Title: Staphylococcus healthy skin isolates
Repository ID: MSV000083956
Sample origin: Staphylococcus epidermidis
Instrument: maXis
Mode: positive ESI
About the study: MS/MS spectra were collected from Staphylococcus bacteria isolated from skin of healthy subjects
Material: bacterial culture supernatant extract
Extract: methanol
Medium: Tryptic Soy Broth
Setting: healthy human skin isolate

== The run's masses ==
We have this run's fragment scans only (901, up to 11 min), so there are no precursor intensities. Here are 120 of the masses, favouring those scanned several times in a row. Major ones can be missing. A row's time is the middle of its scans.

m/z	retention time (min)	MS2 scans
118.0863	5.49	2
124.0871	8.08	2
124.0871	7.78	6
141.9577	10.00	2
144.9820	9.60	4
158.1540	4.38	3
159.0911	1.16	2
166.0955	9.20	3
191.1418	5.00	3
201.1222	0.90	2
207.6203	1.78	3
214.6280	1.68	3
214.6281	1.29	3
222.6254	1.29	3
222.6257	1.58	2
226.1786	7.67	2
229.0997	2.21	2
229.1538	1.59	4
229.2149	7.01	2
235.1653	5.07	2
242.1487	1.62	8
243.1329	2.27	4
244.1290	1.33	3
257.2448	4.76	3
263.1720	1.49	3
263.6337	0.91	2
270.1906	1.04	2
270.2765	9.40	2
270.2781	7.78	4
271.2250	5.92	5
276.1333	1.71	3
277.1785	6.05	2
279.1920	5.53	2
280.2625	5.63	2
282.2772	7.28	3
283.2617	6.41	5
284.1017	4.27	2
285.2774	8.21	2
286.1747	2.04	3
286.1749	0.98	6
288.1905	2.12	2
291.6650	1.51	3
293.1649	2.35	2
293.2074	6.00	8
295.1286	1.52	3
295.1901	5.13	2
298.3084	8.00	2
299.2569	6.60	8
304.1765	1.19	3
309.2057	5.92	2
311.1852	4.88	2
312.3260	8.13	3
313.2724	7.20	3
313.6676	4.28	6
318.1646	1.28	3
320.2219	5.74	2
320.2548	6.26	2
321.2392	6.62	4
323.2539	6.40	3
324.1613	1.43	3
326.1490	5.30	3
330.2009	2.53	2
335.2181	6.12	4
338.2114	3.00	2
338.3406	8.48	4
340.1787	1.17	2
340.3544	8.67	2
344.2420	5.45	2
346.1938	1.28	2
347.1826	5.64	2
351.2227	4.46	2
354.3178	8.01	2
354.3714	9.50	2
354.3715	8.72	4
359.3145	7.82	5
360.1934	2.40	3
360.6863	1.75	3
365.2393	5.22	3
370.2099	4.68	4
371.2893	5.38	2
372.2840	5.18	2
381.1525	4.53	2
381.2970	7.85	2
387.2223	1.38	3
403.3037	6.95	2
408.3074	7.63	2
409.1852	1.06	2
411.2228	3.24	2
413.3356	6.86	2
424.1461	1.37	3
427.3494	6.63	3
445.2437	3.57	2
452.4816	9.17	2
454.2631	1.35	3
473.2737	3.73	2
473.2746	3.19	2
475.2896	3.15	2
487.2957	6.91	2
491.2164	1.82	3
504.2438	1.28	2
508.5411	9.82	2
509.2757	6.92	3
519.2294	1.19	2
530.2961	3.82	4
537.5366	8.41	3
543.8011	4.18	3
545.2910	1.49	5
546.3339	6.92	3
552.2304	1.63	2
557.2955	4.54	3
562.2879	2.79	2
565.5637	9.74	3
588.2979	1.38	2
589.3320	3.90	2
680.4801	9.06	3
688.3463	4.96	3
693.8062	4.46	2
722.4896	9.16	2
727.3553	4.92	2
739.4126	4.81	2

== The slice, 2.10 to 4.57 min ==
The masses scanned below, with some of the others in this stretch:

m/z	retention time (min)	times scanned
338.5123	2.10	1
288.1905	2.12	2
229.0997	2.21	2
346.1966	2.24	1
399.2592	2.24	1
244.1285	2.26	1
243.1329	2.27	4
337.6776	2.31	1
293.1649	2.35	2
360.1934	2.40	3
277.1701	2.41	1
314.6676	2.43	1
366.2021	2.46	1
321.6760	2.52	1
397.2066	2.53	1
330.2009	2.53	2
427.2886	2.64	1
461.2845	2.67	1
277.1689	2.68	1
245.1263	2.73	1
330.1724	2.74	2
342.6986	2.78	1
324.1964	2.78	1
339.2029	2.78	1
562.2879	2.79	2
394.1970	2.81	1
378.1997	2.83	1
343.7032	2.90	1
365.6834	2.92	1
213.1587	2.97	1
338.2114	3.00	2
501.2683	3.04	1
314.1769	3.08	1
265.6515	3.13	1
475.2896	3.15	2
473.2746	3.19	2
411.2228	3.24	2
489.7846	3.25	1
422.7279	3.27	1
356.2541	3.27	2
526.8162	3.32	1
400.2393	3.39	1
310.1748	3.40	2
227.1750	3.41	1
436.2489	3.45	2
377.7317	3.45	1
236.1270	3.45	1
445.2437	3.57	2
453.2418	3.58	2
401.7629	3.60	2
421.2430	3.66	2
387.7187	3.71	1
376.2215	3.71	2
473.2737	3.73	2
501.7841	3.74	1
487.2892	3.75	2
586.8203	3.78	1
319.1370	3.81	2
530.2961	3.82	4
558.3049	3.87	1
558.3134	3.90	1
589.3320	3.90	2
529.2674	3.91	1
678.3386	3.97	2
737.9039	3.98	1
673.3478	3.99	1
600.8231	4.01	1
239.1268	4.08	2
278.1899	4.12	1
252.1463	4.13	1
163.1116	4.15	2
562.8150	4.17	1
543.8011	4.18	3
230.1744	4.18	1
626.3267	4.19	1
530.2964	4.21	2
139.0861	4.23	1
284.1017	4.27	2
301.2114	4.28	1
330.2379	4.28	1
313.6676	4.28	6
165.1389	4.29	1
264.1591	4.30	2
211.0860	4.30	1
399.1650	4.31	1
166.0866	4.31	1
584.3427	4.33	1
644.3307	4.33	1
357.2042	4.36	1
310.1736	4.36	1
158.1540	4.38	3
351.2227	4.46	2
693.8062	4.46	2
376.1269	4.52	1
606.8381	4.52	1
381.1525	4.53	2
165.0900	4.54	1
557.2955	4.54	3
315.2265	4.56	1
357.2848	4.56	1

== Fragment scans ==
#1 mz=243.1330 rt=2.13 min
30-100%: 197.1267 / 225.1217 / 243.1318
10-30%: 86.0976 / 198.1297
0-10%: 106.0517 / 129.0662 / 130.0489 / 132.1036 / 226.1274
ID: Assigned ions: 225.1217 C11H17N2O3+, 197.1267 C10H17N2O2+. Likely formula C11H18N2O4 ([M+H]+, ion C11H19N2O4+).

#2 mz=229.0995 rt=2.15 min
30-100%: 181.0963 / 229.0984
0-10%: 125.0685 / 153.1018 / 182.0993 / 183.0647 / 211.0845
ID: Losses from the precursor: CH4S to 181.0963. Likely formula C10H16N2O2S ([M+H]+, ion C10H17N2O2S+). This scan alone may not settle the call.
Candidates for C10H16N2O2S [M+H]+, with the chance of each:
- cyclo(methionylpropyl), CSCCC1NC(=O)C2CCCN2C1=O, p=0.31
- not listed, p=0.69

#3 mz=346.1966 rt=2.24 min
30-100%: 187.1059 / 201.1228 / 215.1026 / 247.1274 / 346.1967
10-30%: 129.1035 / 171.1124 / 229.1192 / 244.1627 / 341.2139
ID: Ion formula probably C15H28N3O6+.
Candidates for C15H27N3O6 [M+H]+, with the chance of each:
- Val-Asp-Leu, CC(C)CC(NC(=O)C(CC(=O)O)NC(=O)C(N)C(C)C)C(=O)O, p=0.14
- Val-Asp-Ile, CCC(C)C(NC(=O)C(CC(=O)O)NC(=O)C(N)C(C)C)C(=O)O, p=0.12
- not listed, p=0.74

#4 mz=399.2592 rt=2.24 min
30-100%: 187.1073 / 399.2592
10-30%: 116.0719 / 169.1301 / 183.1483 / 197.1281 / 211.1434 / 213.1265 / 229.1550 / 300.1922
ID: Likely formula C19H34N4O5 ([M+H]+, ion C19H35N4O5+). Likely class: Polypeptides. This scan alone may not settle the call.

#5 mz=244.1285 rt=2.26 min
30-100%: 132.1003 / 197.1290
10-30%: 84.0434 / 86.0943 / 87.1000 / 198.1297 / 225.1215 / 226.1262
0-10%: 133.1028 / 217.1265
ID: Ion formula probably C10H18N3O4+. This scan alone may not settle the call.

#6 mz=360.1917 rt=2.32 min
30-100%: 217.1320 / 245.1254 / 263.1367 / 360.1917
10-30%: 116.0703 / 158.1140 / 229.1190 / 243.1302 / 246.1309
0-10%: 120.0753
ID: Likely formula C19H25N3O4 ([M+H]+, ion C19H26N3O4+).
Candidates for C19H25N3O4 [M+H]+, with the chance of each:
- Pro-Phe-Pro, O=C(NC(Cc1ccccc1)C(=O)N1CCCC1C(=O)O)C1CCCN1, p=0.53
- Phe-Pro-Pro, NC(Cc1ccccc1)C(=O)N1CCCC1C(=O)N1CCCC1C(=O)O, p=0.10
- not listed, p=0.37

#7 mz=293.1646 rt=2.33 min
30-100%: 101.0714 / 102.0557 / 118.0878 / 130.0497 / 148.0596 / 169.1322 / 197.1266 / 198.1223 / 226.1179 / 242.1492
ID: Small ions: 118.0878 C5H12NO2+, 102.0557 C4H8NO2+, 101.0714 C4H9N2O+.

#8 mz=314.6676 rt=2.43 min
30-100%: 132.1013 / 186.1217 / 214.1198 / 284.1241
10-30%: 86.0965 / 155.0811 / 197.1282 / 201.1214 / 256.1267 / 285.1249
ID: Small ions: 86.0965 C5H12N+. Possible markers: 86.0965 (leucine or isoleucine immonium).

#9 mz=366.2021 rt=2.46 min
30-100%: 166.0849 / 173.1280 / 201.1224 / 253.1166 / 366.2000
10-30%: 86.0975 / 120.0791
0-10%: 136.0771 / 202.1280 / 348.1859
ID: Peaks explained: 253.1166 C12H17N2O4+, 201.1224 C9H17N2O3+, 173.1280 C8H17N2O2+, 166.0849 C9H12NO2+. Tentatively Leu-Ser-Phe, CC(C)CC(N)C(=O)NC(CO)C(=O)NC(Cc1ccccc1)C(=O)O or a related isomer (C18H27N3O5, [M+H]+). Likely class: Polypeptides.
Candidates for C18H27N3O5 [M+H]+, with the chance of each:
- Leu-Ser-Phe, CC(C)CC(N)C(=O)NC(CO)C(=O)NC(Cc1ccccc1)C(=O)O, p=0.31
- Ile-Ser-Phe, CCC(C)C(N)C(=O)NC(CO)C(=O)NC(Cc1ccccc1)C(=O)O, p=0.10
- not listed, p=0.59

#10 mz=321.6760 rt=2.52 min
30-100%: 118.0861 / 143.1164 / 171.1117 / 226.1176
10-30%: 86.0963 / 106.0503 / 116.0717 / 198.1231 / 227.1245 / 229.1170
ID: Small ions: 118.0861 C5H12NO2+, 116.0717 C5H10NO2+, 86.0963 C5H12N+. Possible markers: 86.0963 (leucine or isoleucine immonium).

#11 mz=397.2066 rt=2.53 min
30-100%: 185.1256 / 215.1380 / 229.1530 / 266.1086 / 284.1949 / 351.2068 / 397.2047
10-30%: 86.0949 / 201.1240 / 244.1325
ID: Likely formula C18H28N4O6 ([M+H]+, ion C18H29N4O6+). This scan alone may not settle the call.

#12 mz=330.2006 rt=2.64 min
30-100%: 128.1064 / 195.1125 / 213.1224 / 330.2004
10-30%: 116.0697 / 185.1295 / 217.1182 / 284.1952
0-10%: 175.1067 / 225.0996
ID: Losses from the precursor: CH2O2 to 284.1952. Assigned ions: 213.1224 C10H17N2O3+, 195.1125 C10H15N2O2+, 128.1064 C7H14NO+. Ion formula probably C15H28N3O5+.

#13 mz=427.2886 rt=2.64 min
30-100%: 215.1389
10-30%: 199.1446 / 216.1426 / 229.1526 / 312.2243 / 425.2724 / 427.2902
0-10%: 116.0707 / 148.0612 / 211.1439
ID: Peaks explained: 312.2243 C16H30N3O3+, 229.1526 C11H21N2O3+, 215.1389 C10H19N2O3+, 199.1446 C10H19N2O2+. Likely formula C21H38N4O5 ([M+H]+, ion C21H39N4O5+).

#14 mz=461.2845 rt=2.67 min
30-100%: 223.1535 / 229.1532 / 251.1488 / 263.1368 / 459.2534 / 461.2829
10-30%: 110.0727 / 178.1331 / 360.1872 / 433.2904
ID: Losses from the precursor: CO to 433.2904.

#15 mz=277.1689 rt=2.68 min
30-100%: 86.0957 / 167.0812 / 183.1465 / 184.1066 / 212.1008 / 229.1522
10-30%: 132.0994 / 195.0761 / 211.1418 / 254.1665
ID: Small ions: 86.0957 C5H12N+. Possible markers: 86.0957 (leucine or isoleucine immonium).

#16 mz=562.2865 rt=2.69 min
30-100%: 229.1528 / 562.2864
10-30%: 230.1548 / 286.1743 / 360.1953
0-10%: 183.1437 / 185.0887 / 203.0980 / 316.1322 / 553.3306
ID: Likely formula C24H43N5O8S ([M+H]+, ion C24H44N5O8S+).

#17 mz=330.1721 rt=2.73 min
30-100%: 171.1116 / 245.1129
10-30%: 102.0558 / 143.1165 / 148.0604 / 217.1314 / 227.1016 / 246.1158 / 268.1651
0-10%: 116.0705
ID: Small ions: 116.0705 C5H10NO2+, 102.0558 C4H8NO2+.

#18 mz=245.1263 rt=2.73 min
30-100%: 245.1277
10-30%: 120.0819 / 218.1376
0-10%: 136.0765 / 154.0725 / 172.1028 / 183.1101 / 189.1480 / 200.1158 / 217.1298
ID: Losses from the precursor: CO to 217.1298. Ion formula probably C14H17N2O2+. This scan alone may not settle the call.

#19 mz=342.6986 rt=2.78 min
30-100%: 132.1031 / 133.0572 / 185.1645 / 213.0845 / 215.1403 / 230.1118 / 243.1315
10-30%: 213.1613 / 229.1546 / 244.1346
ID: Not annotated.

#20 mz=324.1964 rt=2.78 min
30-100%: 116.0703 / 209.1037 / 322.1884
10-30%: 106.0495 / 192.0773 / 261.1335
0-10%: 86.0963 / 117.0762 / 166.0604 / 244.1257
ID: Small ions: 116.0703 C5H10NO2+, 106.0495 C3H8NO3+, 86.0963 C5H12N+.

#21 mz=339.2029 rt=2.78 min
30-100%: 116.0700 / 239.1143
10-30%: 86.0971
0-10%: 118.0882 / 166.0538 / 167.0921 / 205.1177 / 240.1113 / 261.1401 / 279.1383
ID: Ion formula probably C16H27N4O4+.

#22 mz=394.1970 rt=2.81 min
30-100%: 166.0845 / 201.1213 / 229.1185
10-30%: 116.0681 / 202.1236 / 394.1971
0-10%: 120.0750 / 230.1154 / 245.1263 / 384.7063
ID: Likely formula C19H27N3O6 ([M+H]+, ion C19H28N3O6+).
Candidates for C19H27N3O6 [M+H]+, with the chance of each:
- Asp-Ile-Phe, CCC(C)C(NC(=O)C(N)CC(=O)O)C(=O)NC(Cc1ccccc1)C(=O)O, p=0.06
- Asp-Leu-Phe, CC(C)CC(NC(=O)C(N)CC(=O)O)C(=O)NC(Cc1ccccc1)C(=O)O, p=0.04
- not listed, p=0.90

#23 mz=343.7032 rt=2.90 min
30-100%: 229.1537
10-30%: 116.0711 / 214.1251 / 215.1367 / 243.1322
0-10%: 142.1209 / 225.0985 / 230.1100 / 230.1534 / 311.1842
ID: Small ions: 116.0711 C5H10NO2+.

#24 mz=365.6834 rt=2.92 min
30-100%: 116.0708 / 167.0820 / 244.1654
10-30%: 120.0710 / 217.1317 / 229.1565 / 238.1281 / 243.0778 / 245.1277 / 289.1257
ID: Small ions: 116.0708 C5H10NO2+.

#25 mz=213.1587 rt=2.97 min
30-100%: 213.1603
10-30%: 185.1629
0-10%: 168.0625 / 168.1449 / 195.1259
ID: Losses from the precursor: CO to 185.1629. Likely formula C11H20N2O2 ([M+H]+, ion C11H21N2O2+). This scan alone may not settle the call.

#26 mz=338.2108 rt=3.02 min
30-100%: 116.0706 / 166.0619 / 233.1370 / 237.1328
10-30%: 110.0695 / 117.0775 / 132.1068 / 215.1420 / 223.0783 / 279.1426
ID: Small ions: 116.0706 C5H10NO2+.

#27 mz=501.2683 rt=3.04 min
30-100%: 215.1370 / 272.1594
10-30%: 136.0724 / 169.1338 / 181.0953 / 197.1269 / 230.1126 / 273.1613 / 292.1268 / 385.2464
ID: Ion formula probably C21H37N6O8+. This scan alone may not settle the call.

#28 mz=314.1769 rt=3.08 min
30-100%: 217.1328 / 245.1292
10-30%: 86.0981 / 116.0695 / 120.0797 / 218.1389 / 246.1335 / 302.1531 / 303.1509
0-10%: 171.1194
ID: Small ions: 116.0695 C5H10NO2+, 86.0981 C5H12N+. Possible markers: 86.0981 (leucine or isoleucine immonium).

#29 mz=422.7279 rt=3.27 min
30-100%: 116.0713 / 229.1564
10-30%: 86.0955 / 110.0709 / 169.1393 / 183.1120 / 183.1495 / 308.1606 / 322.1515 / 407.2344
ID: Small ions: 116.0713 C5H10NO2+, 86.0955 C5H12N+. Possible markers: 86.0955 (leucine or isoleucine immonium).

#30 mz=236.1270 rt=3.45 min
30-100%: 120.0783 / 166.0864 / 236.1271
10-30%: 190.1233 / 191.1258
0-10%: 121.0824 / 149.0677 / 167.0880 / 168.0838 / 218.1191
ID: Ion formula probably C13H18NO3+. Likely class: Carboxylic acids and derivatives.
Candidates for C13H17NO3 [M+H]+, with the chance of each:
- 2-(2-methylpropanoylamino)-3-phenylpropanoic acid, CC(C)C(=O)NC(Cc1ccccc1)C(=O)O, p=0.29
- Phe-C4:0, CCCC(=O)NC(Cc1ccccc1)C(=O)O, p=0.16
- not listed, p=0.55

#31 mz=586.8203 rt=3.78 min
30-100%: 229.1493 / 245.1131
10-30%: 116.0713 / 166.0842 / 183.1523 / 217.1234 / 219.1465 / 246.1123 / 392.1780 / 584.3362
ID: Small ions: 116.0713 C5H10NO2+.

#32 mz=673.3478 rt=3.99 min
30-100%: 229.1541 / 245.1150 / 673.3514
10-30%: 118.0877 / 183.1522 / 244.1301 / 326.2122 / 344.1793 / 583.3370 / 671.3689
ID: Ion formula probably C31H50N6NaO9+. This ion alone may not settle the call.

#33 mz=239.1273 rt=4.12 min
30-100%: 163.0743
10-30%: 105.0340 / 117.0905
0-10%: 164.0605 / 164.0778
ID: Likely formula C13H18O4 ([M+H]+, ion C13H19O4+). Likely class: Benzene and substituted derivatives.

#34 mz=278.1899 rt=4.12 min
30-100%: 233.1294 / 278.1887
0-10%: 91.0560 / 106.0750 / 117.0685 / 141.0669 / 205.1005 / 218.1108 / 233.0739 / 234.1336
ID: Assigned ions: 233.1294 C18H17+, 205.1005 C16H13+, 117.0685 C9H9+. Composition C20H24N+; not identified further.

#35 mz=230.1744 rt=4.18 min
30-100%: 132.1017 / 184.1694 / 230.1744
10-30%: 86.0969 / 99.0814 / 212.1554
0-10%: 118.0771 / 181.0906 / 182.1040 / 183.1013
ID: Fragments: 184.1694 C11H22NO+, 132.1017 C6H14NO2+, 99.0814 C6H11O+, 86.0969 C5H12N+. Likely formula C12H23NO3 ([M+H]+, ion C12H24NO3+). Likely class: Carboxylic acids and derivatives.

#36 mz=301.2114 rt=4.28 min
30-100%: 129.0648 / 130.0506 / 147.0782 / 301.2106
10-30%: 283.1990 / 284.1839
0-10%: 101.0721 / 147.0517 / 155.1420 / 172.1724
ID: Likely formula C15H28N2O4 ([M+H]+, ion C15H29N2O4+). Likely class: Carboxylic acids and derivatives.

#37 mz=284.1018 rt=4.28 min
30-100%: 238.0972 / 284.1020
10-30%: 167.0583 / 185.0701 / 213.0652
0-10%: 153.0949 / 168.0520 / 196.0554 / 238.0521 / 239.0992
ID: Likely formula C15H13N3O3 ([M+H]+, ion C15H14N3O3+).
Candidates for C15H13N3O3 [M+H]+, with the chance of each:
- 2-(9H-pyrido[3,4-b]indole-3-carbonylamino)propanoic acid, CC(NC(=O)c1cc2c(cn1)[nH]c1ccccc12)C(=O)O, p=0.29
- CC(NC(=O)c1nccc2c1[nH]c1ccccc12)C(=O)O (in silico), p=0.15
- not listed, p=0.56

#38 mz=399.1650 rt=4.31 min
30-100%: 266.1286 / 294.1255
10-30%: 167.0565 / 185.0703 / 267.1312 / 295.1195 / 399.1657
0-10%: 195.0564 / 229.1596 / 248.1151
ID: Fragments: 294.1255 C17H16N3O2+, 266.1286 C16H16N3O+, 167.0565 C6H7N4O2+. Likely formula C20H22N4O5 ([M+H]+, ion C20H23N4O5+).
Candidates for C20H22N4O5 [M+H]+, with the chance of each:
- CC(C)C(NC(=O)c1cc2c(cn1)[nH]c1ccccc12)C(=O)NC(CO)C(=O)O (in silico), p=0.22
- not listed, p=0.78

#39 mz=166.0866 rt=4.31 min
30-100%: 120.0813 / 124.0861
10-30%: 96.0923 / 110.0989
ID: Likely formula C9H11NO2 ([M+H]+, ion C9H12NO2+).
Candidates for C9H11NO2 [M+H]+, with the chance of each:
- Phenylalanine, NC(Cc1ccccc1)C(=O)O, p=0.36
- not listed, p=0.64

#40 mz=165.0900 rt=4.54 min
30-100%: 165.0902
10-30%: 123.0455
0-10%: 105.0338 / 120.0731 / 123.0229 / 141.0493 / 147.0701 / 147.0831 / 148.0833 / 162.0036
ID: Peaks explained: 123.0455 C7H7O2+, 105.0338 C7H5O+. Likely formula C10H12O2 ([M+H]+, ion C10H13O2+).
Candidates for C10H12O2 [M+H]+, with the chance of each:
- Isopropyl benzoate, CC(C)OC(=O)c1ccccc1, p=0.10
- not listed, p=0.90

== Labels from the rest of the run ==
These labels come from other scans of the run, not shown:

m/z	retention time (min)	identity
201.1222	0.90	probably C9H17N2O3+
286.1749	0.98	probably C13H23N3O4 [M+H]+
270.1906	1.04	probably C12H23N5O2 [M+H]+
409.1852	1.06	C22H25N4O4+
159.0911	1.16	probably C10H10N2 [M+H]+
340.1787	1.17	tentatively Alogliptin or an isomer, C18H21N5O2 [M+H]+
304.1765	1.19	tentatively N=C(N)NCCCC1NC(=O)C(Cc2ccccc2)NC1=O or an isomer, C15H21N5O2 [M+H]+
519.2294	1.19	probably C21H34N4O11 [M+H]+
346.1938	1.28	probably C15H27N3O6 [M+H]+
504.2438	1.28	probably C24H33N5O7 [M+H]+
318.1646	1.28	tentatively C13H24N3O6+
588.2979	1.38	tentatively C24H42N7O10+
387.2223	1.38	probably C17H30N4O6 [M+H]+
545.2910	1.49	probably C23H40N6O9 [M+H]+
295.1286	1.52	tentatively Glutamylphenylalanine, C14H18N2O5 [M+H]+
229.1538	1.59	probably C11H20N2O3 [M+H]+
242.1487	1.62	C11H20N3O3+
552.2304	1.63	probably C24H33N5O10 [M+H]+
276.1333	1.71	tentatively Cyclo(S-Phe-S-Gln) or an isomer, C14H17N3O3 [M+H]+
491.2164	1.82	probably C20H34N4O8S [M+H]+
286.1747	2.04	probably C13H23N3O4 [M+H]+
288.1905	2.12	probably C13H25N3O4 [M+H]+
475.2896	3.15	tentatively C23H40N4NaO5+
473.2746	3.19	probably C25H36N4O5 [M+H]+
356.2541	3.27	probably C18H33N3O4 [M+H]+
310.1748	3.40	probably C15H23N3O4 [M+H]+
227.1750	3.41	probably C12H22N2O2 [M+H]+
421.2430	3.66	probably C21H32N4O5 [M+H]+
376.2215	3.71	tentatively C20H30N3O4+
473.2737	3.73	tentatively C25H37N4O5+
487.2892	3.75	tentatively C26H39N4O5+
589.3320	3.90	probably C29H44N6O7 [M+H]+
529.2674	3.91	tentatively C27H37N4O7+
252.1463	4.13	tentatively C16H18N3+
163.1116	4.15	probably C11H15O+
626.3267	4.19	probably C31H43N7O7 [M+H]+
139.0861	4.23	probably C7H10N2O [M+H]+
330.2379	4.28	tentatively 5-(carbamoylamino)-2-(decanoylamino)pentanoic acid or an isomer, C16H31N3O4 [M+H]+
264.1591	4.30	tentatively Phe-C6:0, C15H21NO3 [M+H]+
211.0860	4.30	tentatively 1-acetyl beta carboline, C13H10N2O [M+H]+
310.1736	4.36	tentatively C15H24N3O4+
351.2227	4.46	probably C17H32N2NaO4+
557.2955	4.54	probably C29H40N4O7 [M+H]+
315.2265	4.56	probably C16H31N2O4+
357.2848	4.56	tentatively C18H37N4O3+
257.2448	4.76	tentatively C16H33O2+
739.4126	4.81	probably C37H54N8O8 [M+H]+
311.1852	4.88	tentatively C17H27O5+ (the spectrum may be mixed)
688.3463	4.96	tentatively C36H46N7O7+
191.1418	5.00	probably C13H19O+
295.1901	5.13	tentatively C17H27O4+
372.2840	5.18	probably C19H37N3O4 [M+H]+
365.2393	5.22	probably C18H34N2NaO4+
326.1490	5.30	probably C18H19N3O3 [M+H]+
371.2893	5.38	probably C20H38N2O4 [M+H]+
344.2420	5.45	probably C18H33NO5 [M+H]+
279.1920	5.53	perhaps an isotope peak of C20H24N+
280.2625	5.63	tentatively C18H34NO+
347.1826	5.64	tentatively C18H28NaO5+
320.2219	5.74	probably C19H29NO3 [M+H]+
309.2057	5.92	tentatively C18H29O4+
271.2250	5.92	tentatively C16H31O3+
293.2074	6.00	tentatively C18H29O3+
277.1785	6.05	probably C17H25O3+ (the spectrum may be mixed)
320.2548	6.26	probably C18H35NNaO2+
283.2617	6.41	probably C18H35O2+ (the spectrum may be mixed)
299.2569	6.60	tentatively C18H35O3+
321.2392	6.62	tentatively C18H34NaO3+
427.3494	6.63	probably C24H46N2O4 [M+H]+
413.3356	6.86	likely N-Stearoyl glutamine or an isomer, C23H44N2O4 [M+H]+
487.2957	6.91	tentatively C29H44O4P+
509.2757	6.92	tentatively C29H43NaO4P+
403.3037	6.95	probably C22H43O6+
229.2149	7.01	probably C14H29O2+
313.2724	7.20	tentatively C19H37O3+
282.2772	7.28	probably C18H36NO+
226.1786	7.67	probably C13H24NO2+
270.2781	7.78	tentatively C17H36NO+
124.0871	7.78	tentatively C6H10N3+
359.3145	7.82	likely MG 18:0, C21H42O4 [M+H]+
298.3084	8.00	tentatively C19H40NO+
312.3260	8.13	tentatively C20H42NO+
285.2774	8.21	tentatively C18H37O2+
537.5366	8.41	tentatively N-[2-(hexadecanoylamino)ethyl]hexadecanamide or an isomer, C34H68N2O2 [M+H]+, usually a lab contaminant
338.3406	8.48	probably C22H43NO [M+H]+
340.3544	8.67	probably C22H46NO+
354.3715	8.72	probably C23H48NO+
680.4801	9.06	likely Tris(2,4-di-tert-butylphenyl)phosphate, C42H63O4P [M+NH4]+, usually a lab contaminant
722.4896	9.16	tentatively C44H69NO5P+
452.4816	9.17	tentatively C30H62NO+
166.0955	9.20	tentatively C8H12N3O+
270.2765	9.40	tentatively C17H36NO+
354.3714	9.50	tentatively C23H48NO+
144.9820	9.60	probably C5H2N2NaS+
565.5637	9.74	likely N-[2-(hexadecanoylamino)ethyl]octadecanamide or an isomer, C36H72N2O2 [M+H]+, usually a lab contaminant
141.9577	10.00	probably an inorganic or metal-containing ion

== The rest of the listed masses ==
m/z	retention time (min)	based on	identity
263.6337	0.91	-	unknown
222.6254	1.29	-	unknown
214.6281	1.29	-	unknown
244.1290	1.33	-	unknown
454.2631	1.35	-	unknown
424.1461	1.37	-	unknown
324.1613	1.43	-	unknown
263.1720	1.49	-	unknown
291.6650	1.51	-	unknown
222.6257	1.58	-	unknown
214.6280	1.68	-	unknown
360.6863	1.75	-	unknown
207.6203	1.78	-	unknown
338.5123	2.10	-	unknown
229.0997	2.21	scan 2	probably C10H16N2O2S [M+H]+
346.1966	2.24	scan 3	tentatively C15H28N3O6+
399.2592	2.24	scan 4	probably C19H34N4O5 [M+H]+
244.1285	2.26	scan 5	tentatively C10H18N3O4+
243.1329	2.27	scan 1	probably C11H18N2O4 [M+H]+
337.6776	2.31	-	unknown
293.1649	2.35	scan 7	unknown
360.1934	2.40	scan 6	probably C19H25N3O4 [M+H]+
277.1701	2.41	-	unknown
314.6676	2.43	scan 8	unknown
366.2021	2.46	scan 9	tentatively Leu-Ser-Phe or an isomer, C18H27N3O5 [M+H]+
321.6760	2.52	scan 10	unknown
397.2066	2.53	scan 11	probably C18H28N4O6 [M+H]+
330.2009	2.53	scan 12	tentatively C15H28N3O5+
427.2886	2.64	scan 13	probably C21H38N4O5 [M+H]+
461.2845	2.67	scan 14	unknown
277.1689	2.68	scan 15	unknown
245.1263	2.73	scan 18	tentatively C14H17N2O2+
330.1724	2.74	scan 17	unknown
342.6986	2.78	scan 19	unknown
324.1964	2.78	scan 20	unknown
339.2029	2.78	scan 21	tentatively C16H27N4O4+
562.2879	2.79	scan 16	probably C24H43N5O8S [M+H]+
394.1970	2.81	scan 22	probably C19H27N3O6 [M+H]+
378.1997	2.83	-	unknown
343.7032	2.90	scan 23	unknown
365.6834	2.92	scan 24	unknown
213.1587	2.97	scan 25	probably C11H20N2O2 [M+H]+
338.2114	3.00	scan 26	unknown
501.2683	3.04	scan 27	tentatively C21H37N6O8+
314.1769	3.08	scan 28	unknown
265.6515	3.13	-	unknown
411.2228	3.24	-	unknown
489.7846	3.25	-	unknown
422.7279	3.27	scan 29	unknown
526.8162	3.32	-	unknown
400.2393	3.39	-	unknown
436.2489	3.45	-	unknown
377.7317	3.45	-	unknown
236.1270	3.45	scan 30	tentatively C13H18NO3+
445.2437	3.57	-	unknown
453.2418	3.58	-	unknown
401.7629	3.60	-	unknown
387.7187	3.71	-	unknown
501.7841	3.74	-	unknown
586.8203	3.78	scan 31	unknown
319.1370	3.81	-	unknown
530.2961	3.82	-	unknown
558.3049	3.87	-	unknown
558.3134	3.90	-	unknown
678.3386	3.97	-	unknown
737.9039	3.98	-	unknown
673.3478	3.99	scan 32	tentatively C31H50N6NaO9+
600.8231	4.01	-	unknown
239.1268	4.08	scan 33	probably C13H18O4 [M+H]+
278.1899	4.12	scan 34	C20H24N+
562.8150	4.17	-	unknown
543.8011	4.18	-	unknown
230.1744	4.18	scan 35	probably C12H23NO3 [M+H]+
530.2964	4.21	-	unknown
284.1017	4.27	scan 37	probably C15H13N3O3 [M+H]+
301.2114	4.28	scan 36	probably C15H28N2O4 [M+H]+
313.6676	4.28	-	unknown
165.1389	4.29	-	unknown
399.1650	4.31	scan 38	probably C20H22N4O5 [M+H]+
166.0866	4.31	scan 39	probably C9H11NO2 [M+H]+
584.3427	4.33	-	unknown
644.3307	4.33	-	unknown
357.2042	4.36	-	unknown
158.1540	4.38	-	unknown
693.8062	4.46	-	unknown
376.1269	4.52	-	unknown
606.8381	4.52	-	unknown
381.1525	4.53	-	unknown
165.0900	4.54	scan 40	probably C10H12O2 [M+H]+
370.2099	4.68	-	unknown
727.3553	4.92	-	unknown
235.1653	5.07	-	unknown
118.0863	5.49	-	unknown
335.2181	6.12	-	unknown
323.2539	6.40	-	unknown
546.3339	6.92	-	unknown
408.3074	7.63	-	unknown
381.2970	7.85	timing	probably [M+Na]+ of the molecule that gives 359.3145 (likely MG 18:0)
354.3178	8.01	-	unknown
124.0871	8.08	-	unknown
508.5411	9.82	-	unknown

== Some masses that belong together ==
- At 7.82 min, 2 masses probably come from one molecule, likely MG 18:0 (C21H42O4): 359.3145 [M+H]+ and 381.2970 [M+Na]+.